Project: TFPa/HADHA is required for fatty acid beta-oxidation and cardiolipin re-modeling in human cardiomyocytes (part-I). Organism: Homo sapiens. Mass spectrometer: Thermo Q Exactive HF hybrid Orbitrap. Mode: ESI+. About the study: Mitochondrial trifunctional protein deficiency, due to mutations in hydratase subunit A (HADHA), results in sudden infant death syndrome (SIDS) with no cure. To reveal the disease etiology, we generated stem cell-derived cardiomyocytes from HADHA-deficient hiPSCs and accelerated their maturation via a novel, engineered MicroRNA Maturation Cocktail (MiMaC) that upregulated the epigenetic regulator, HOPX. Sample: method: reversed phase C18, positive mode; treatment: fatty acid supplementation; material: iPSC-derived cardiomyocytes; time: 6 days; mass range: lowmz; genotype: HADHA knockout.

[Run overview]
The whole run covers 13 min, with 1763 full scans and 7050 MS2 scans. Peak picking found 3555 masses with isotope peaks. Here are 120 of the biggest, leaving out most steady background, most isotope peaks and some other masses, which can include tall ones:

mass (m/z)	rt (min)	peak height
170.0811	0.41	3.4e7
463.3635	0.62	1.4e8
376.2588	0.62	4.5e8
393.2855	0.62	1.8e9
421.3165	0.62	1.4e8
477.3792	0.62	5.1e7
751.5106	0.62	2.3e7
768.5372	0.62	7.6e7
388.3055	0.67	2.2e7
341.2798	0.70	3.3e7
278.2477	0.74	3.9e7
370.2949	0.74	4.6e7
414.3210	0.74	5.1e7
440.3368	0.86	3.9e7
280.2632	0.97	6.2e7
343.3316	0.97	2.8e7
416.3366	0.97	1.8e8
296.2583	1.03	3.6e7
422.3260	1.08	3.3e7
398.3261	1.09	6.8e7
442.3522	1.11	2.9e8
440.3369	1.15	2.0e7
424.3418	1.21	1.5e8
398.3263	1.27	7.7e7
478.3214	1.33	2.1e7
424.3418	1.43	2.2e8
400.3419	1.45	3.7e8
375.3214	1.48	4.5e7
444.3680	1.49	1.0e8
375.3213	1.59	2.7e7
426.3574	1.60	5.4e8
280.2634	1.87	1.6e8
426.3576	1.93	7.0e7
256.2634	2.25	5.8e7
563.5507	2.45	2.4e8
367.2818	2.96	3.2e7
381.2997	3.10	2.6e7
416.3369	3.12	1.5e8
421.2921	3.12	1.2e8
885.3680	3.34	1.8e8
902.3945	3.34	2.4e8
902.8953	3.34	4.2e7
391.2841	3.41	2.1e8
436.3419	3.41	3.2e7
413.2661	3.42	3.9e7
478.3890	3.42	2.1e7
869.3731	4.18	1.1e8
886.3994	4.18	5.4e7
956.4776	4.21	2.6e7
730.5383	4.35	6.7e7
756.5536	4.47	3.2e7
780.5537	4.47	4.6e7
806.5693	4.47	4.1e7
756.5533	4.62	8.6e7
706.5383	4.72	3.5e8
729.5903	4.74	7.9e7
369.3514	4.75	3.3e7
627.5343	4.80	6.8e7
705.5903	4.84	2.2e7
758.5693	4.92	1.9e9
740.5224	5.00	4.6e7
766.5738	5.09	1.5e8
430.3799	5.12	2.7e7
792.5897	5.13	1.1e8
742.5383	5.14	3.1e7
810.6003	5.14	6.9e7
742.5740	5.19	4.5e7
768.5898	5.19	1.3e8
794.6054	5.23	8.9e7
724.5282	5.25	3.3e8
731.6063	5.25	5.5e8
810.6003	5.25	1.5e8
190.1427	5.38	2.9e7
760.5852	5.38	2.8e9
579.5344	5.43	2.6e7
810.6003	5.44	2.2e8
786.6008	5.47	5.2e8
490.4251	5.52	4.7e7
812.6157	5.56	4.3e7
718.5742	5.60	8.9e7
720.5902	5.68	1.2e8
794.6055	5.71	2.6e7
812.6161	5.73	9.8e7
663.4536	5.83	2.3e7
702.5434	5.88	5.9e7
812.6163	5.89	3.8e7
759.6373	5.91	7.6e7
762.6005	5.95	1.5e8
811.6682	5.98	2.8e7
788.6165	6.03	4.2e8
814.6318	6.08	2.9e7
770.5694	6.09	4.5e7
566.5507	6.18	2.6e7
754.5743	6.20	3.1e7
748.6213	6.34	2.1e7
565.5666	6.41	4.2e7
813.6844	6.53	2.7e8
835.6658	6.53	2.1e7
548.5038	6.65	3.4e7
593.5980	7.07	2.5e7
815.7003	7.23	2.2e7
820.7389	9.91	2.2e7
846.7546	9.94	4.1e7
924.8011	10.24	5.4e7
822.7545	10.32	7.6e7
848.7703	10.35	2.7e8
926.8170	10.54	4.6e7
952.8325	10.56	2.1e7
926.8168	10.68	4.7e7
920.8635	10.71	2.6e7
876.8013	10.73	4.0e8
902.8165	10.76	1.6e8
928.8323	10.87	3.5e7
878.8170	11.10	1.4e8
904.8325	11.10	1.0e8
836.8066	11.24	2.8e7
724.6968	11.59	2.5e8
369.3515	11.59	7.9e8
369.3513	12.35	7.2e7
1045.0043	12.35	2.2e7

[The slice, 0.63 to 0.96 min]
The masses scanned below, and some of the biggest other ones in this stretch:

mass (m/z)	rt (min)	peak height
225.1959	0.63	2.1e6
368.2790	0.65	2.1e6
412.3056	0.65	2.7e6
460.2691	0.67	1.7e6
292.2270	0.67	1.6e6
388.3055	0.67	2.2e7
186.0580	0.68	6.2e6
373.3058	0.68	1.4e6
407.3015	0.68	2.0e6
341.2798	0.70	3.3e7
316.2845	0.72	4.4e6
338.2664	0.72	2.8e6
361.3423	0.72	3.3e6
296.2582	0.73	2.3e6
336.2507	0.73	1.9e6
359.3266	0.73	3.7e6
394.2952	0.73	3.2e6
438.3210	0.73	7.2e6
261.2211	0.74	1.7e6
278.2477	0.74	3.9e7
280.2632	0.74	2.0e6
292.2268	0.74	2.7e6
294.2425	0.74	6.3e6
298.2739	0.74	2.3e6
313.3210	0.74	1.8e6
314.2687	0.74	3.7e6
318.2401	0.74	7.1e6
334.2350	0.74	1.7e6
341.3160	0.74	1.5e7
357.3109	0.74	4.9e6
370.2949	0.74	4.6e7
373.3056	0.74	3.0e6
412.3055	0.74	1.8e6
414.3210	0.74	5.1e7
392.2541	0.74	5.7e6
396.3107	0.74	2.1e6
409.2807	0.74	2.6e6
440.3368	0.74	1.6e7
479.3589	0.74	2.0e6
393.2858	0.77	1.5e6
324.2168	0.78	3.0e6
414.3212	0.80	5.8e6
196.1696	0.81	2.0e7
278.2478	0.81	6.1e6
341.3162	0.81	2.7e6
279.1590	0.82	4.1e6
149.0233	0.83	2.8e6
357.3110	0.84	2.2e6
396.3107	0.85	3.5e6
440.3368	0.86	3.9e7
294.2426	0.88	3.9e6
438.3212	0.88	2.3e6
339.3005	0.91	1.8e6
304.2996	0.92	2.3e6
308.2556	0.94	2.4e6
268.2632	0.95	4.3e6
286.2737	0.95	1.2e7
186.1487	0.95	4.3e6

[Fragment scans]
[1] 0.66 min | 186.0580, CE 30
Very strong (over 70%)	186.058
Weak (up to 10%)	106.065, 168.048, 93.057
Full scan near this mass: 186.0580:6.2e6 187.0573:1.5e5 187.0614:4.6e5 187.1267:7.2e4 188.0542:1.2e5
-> Neutral losses: H2O to 168.048. Tentative composition C8H12NO2S+. The call may need more than this one scan.

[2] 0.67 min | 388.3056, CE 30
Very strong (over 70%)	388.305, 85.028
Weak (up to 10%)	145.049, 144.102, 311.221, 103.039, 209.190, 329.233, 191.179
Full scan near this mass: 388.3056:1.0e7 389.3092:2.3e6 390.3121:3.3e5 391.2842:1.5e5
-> Lipid: CAR 14:0;O (C21H41NO5, [M+H]+).

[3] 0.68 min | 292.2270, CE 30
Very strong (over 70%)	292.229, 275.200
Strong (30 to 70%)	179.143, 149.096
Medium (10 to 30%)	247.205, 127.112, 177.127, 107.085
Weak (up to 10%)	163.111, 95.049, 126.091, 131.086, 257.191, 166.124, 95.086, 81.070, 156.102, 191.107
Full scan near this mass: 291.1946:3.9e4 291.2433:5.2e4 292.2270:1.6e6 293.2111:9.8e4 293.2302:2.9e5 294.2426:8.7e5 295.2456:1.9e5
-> Tentative composition C18H30NO2+.

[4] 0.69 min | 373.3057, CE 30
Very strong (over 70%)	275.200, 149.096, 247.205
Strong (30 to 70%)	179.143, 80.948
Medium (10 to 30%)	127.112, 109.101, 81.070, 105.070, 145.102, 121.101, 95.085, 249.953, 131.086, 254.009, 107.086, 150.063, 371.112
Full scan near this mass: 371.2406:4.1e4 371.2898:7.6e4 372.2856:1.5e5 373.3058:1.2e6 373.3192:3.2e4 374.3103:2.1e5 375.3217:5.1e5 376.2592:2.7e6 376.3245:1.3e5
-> Small ions: 149.096 C10H13O+, 127.112 C8H15O+, 109.101 C8H13+, 105.070 C8H9+, 81.070 C6H9+.

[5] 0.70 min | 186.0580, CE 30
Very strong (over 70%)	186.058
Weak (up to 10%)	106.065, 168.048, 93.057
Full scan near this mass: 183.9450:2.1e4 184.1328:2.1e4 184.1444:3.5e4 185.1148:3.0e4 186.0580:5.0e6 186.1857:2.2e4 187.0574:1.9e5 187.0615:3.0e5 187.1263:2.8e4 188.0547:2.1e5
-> Neutral losses: H2O to 168.048. Tentative composition C8H12NO2S+. The call may need more than this one scan.

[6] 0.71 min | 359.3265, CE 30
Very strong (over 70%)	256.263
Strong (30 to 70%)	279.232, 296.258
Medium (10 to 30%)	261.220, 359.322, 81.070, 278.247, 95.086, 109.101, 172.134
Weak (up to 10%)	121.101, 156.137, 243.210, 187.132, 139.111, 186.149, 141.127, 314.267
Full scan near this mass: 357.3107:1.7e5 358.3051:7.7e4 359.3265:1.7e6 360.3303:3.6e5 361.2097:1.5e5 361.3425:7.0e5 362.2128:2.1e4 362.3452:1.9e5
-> Tentative composition C20H43N2O3+. The call may need more than this one scan.

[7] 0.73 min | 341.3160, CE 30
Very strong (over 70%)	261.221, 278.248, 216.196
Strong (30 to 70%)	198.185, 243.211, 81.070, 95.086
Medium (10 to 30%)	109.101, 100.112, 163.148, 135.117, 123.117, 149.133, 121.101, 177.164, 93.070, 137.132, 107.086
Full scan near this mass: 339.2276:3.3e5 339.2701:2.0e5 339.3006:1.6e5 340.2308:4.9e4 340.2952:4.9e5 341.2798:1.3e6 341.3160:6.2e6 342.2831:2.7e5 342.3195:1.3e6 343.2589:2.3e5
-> Tentative composition C20H41N2O2+. The call may need more than this one scan.
Candidates for C20H40N2O2 [M+H]+, with the chance of each:
- CCCCCCCCCCCCCCCC(=O)NCCCC(N)=O (in silico) (0.12)
- not listed (0.88)

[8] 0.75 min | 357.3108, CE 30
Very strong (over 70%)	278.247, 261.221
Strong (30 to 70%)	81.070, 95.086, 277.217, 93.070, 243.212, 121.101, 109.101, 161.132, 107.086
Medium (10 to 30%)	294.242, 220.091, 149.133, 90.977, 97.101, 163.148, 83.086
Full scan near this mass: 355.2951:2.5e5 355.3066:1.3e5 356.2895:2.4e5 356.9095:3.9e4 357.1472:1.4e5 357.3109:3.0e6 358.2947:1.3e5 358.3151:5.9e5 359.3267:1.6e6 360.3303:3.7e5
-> Tentative composition C20H41N2O3+. Another ion of the same compound would help confirm this.

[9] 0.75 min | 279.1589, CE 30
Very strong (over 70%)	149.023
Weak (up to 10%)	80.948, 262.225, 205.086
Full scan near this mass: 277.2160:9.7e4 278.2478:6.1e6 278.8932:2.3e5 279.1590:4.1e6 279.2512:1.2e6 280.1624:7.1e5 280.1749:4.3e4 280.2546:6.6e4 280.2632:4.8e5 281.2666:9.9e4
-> Tentatively Dibutyl phthalate, CCCCOC(=O)c1ccccc1C(=O)OCCCC or a related isomer (C16H22O4, [M+H]+).

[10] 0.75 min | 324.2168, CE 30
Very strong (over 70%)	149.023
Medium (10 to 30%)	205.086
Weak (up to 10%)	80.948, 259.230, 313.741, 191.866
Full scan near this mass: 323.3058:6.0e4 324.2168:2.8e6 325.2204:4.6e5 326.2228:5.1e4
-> Likely formula C18H26O4 ([M+NH4]+, ion C18H30NO4+).
Candidates for C18H26O4 [M+NH4]+, with the chance of each:
- 1-O-butyl 2-O-hexyl benzene-1,2-dicarboxylate, CCCCCCOC(=O)c1ccccc1C(=O)OCCCC (0.12)
- not listed (0.88)

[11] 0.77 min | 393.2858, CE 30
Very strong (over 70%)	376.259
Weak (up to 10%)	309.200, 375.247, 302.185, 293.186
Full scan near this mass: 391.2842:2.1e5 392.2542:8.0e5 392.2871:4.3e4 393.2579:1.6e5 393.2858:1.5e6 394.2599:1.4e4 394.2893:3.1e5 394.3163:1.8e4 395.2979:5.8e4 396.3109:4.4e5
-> Neutral losses: NH3 to 376.259. Tentative composition C21H37N4O3+.
Candidates for C21H33N3O3 [M+NH4]+, with the chance of each:
- CC(C)(C)C(=O)Nc1cc(NC(=O)C(C)(C)C)cc(NC(=O)C(C)(C)C)c1 (0.35)
- N-[3,5-bis(3-methylbutanoylamino)phenyl]-3-methylbutanamide, CC(C)CC(=O)Nc1cc(NC(=O)CC(C)C)cc(NC(=O)CC(C)C)c1 (0.18)
- not listed (0.47)

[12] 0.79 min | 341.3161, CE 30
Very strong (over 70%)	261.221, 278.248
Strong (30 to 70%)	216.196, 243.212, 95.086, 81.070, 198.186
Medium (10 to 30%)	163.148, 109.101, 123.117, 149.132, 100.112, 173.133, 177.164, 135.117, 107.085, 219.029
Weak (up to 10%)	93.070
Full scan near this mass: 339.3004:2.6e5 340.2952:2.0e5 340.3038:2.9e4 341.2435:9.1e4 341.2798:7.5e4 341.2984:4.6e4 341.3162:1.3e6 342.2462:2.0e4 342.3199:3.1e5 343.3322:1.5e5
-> Tentative composition C20H41N2O2+. The call may need more than this one scan.
Candidates for C20H40N2O2 [M+H]+, with the chance of each:
- CCCCCCCCCCCCCCCC(=O)NCCCC(N)=O (in silico) (0.12)
- not listed (0.88)

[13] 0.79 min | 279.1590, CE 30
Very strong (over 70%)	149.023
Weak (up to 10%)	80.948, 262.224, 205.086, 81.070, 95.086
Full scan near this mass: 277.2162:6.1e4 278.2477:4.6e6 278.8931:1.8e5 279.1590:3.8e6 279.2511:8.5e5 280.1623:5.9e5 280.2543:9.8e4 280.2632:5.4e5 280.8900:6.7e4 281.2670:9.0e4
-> Tentatively Dibutyl phthalate, CCCCOC(=O)c1ccccc1C(=O)OCCCC or a related isomer (C16H22O4, [M+H]+).

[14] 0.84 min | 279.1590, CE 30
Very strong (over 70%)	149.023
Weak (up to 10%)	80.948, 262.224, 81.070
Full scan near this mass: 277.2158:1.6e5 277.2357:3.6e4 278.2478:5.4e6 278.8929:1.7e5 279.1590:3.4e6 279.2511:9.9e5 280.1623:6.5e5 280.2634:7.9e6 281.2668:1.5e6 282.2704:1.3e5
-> Tentatively Dibutyl phthalate, CCCCOC(=O)c1ccccc1C(=O)OCCCC or a related isomer (C16H22O4, [M+H]+).

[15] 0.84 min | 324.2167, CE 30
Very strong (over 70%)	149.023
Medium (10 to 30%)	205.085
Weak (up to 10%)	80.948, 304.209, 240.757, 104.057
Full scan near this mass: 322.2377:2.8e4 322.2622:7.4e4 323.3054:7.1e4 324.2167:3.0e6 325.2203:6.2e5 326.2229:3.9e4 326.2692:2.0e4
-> Likely formula C18H26O4 ([M+NH4]+, ion C18H30NO4+).
Candidates for C18H26O4 [M+NH4]+, with the chance of each:
- 1-O-butyl 2-O-hexyl benzene-1,2-dicarboxylate, CCCCCCOC(=O)c1ccccc1C(=O)OCCCC (0.12)
- not listed (0.88)

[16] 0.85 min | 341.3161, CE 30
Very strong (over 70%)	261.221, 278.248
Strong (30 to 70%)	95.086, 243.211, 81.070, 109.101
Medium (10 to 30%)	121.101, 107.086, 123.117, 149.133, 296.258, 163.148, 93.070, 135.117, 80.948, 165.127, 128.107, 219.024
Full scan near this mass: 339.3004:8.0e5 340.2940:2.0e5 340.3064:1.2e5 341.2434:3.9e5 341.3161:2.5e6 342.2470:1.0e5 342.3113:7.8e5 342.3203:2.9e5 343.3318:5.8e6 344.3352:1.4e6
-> Neutral losses: C2H7N to 296.258. Tentative composition C20H41N2O2+. The call may need more than this one scan.
Candidates for C20H40N2O2 [M+H]+, with the chance of each:
- CCCCCCCCCCCCCCCC(=O)NCCCC(N)=O (in silico) (0.12)
- not listed (0.88)

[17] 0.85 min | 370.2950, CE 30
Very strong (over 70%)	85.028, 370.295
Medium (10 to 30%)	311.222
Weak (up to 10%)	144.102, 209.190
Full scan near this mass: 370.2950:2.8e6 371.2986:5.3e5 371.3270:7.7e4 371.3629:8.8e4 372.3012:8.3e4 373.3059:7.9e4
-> Level 3: CAR 14:1 | C21H39NO4 | [M+H]+.

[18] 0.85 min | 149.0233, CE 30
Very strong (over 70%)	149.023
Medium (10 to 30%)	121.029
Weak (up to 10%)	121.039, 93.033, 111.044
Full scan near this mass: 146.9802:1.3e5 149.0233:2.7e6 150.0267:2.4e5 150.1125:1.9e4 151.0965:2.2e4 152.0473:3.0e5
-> Composition C8H5O3+; not identified further.

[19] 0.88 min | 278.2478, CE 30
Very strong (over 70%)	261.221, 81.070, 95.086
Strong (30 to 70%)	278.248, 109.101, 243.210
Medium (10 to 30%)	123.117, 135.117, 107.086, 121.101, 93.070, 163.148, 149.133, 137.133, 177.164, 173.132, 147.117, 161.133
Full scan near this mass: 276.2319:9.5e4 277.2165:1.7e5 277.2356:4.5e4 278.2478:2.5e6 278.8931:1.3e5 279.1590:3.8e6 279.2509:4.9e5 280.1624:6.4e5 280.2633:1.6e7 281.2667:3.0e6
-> Composition C18H32NO+; not identified further.

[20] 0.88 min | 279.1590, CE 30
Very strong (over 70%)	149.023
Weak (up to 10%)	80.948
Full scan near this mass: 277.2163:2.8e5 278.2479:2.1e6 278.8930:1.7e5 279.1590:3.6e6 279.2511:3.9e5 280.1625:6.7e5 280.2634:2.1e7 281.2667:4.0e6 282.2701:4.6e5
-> Likely formula C16H22O4 ([M+H]+, ion C16H23O4+). Likely class: Benzene and substituted derivatives.
Candidates for C16H22O4 [M+H]+, with the chance of each:
- Dibutyl phthalate, CCCCOC(=O)c1ccccc1C(=O)OCCCC (0.38)
- Octyl hydrogen phthalate, CCCCCCCCOC(=O)c1ccccc1C(=O)O (0.04)
- Diisobutyl phthalate, CC(C)COC(=O)c1ccccc1C(=O)OCC(C)C (0.03)
- not listed (0.55)

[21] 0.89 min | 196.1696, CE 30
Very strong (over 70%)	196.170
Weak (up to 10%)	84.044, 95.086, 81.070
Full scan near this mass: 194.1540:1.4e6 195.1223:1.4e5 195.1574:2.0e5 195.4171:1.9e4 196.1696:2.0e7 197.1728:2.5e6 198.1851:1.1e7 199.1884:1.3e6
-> Composition C12H22NO+; not identified further.

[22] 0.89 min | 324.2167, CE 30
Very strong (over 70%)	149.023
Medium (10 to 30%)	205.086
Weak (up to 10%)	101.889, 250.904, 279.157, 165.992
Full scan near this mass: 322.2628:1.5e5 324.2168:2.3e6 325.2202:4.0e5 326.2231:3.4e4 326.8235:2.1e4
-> Tentatively 2-O-(3-methylbutyl) 1-O-pentyl benzene-1,2-dicarboxylate, CCCCCOC(=O)c1ccccc1C(=O)OCCC(C)C or a related isomer (C18H26O4, [M+NH4]+).

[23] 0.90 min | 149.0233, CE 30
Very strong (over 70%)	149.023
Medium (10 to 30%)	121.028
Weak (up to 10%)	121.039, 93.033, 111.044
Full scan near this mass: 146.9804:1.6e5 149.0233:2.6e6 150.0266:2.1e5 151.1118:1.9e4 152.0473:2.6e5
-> Composition C8H5O3+; not identified further. Possibly formed in the source.

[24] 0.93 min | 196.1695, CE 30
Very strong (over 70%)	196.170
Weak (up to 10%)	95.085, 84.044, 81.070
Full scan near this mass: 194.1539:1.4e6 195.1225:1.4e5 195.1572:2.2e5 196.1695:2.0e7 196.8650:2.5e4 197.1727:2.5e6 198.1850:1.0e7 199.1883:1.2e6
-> Composition C12H22NO+; not identified further.

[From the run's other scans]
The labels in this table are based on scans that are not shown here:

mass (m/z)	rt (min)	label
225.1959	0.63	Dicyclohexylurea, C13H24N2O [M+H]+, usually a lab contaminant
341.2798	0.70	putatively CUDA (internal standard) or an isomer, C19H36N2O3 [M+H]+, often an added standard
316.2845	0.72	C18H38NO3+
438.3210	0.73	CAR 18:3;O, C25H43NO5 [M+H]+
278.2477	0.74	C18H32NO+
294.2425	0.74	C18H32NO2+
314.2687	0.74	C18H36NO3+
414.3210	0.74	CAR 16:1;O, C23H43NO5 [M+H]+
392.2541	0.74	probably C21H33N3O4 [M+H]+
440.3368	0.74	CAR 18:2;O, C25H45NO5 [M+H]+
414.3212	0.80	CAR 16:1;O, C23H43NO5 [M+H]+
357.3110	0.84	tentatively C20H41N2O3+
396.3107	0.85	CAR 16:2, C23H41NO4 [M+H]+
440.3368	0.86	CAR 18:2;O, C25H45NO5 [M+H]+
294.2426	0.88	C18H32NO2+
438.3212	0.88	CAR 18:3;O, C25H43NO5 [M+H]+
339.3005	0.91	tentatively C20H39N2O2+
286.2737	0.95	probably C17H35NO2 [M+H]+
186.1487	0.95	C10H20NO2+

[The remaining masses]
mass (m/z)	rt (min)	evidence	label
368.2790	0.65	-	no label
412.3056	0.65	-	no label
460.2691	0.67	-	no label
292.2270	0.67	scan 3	tentatively C18H30NO2+
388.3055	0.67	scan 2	CAR 14:0;O, C21H41NO5 [M+H]+
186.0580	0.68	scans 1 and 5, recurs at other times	tentatively C8H12NO2S+ (perhaps background, or a peak's tail)
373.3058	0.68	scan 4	no label
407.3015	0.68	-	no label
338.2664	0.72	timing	probably [M+Na]+ of the molecule that gives 316.2845 (C18H37NO3)
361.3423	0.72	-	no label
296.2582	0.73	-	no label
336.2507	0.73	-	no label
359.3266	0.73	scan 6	tentatively C20H43N2O3+
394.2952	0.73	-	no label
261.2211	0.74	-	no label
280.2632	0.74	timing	probably [M+H-2H2O]+ of the molecule that gives 316.2845 (C18H37NO3)
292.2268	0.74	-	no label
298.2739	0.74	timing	probably [M+H-H2O]+ of the molecule that gives 316.2845 (C18H37NO3)
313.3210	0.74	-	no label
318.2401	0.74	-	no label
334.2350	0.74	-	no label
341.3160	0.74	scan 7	tentatively C20H41N2O2+
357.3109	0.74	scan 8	tentatively C20H41N2O3+
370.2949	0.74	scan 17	CAR 14:1, C21H39NO4 [M+H]+
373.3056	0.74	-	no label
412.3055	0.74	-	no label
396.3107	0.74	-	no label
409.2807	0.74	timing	probably [M+NH4]+ of the molecule that gives 392.2541 (C21H33N3O4)
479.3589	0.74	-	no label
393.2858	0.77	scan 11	tentatively C21H37N4O3+
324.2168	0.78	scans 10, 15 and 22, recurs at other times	tentatively 2-O-(3-methylbutyl) 1-O-pentyl benzene-1,2-dicarboxylate or an isomer, C18H26O4 [M+NH4]+, usually a lab contaminant (perhaps background, or a peak's tail)
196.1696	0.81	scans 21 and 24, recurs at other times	C12H22NO+ (perhaps background, or a peak's tail)
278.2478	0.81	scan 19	C18H32NO+
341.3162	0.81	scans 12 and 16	tentatively C20H41N2O2+
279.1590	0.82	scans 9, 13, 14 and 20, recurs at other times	tentatively Dibutyl phthalate or an isomer, C16H22O4 [M+H]+, usually a lab contaminant (perhaps background, or a peak's tail)
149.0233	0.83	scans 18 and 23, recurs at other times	C8H5O3+ (perhaps background, or a peak's tail)
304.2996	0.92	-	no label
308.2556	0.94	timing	probably [M+Na]+ of the molecule that gives 286.2737 (C17H35NO2)
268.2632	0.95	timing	probably [M+H-H2O]+ of the molecule that gives 286.2737 (C17H35NO2)

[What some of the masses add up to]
- At 0.72 min, 4 masses probably come from one molecule, C18H37NO3: 316.2845 [M+H]+, 338.2664 [M+Na]+, 298.2739 [M+H-H2O]+ and 280.2632 [M+H-2H2O]+.
- At 0.74 min, 2 masses probably come from one molecule, C21H33N3O4: 392.2541 [M+H]+ and 409.2807 [M+NH4]+.
- At 0.95 min, 3 masses probably come from one molecule, C17H35NO2: 286.2737 [M+H]+, 308.2556 [M+Na]+ and 268.2632 [M+H-H2O]+.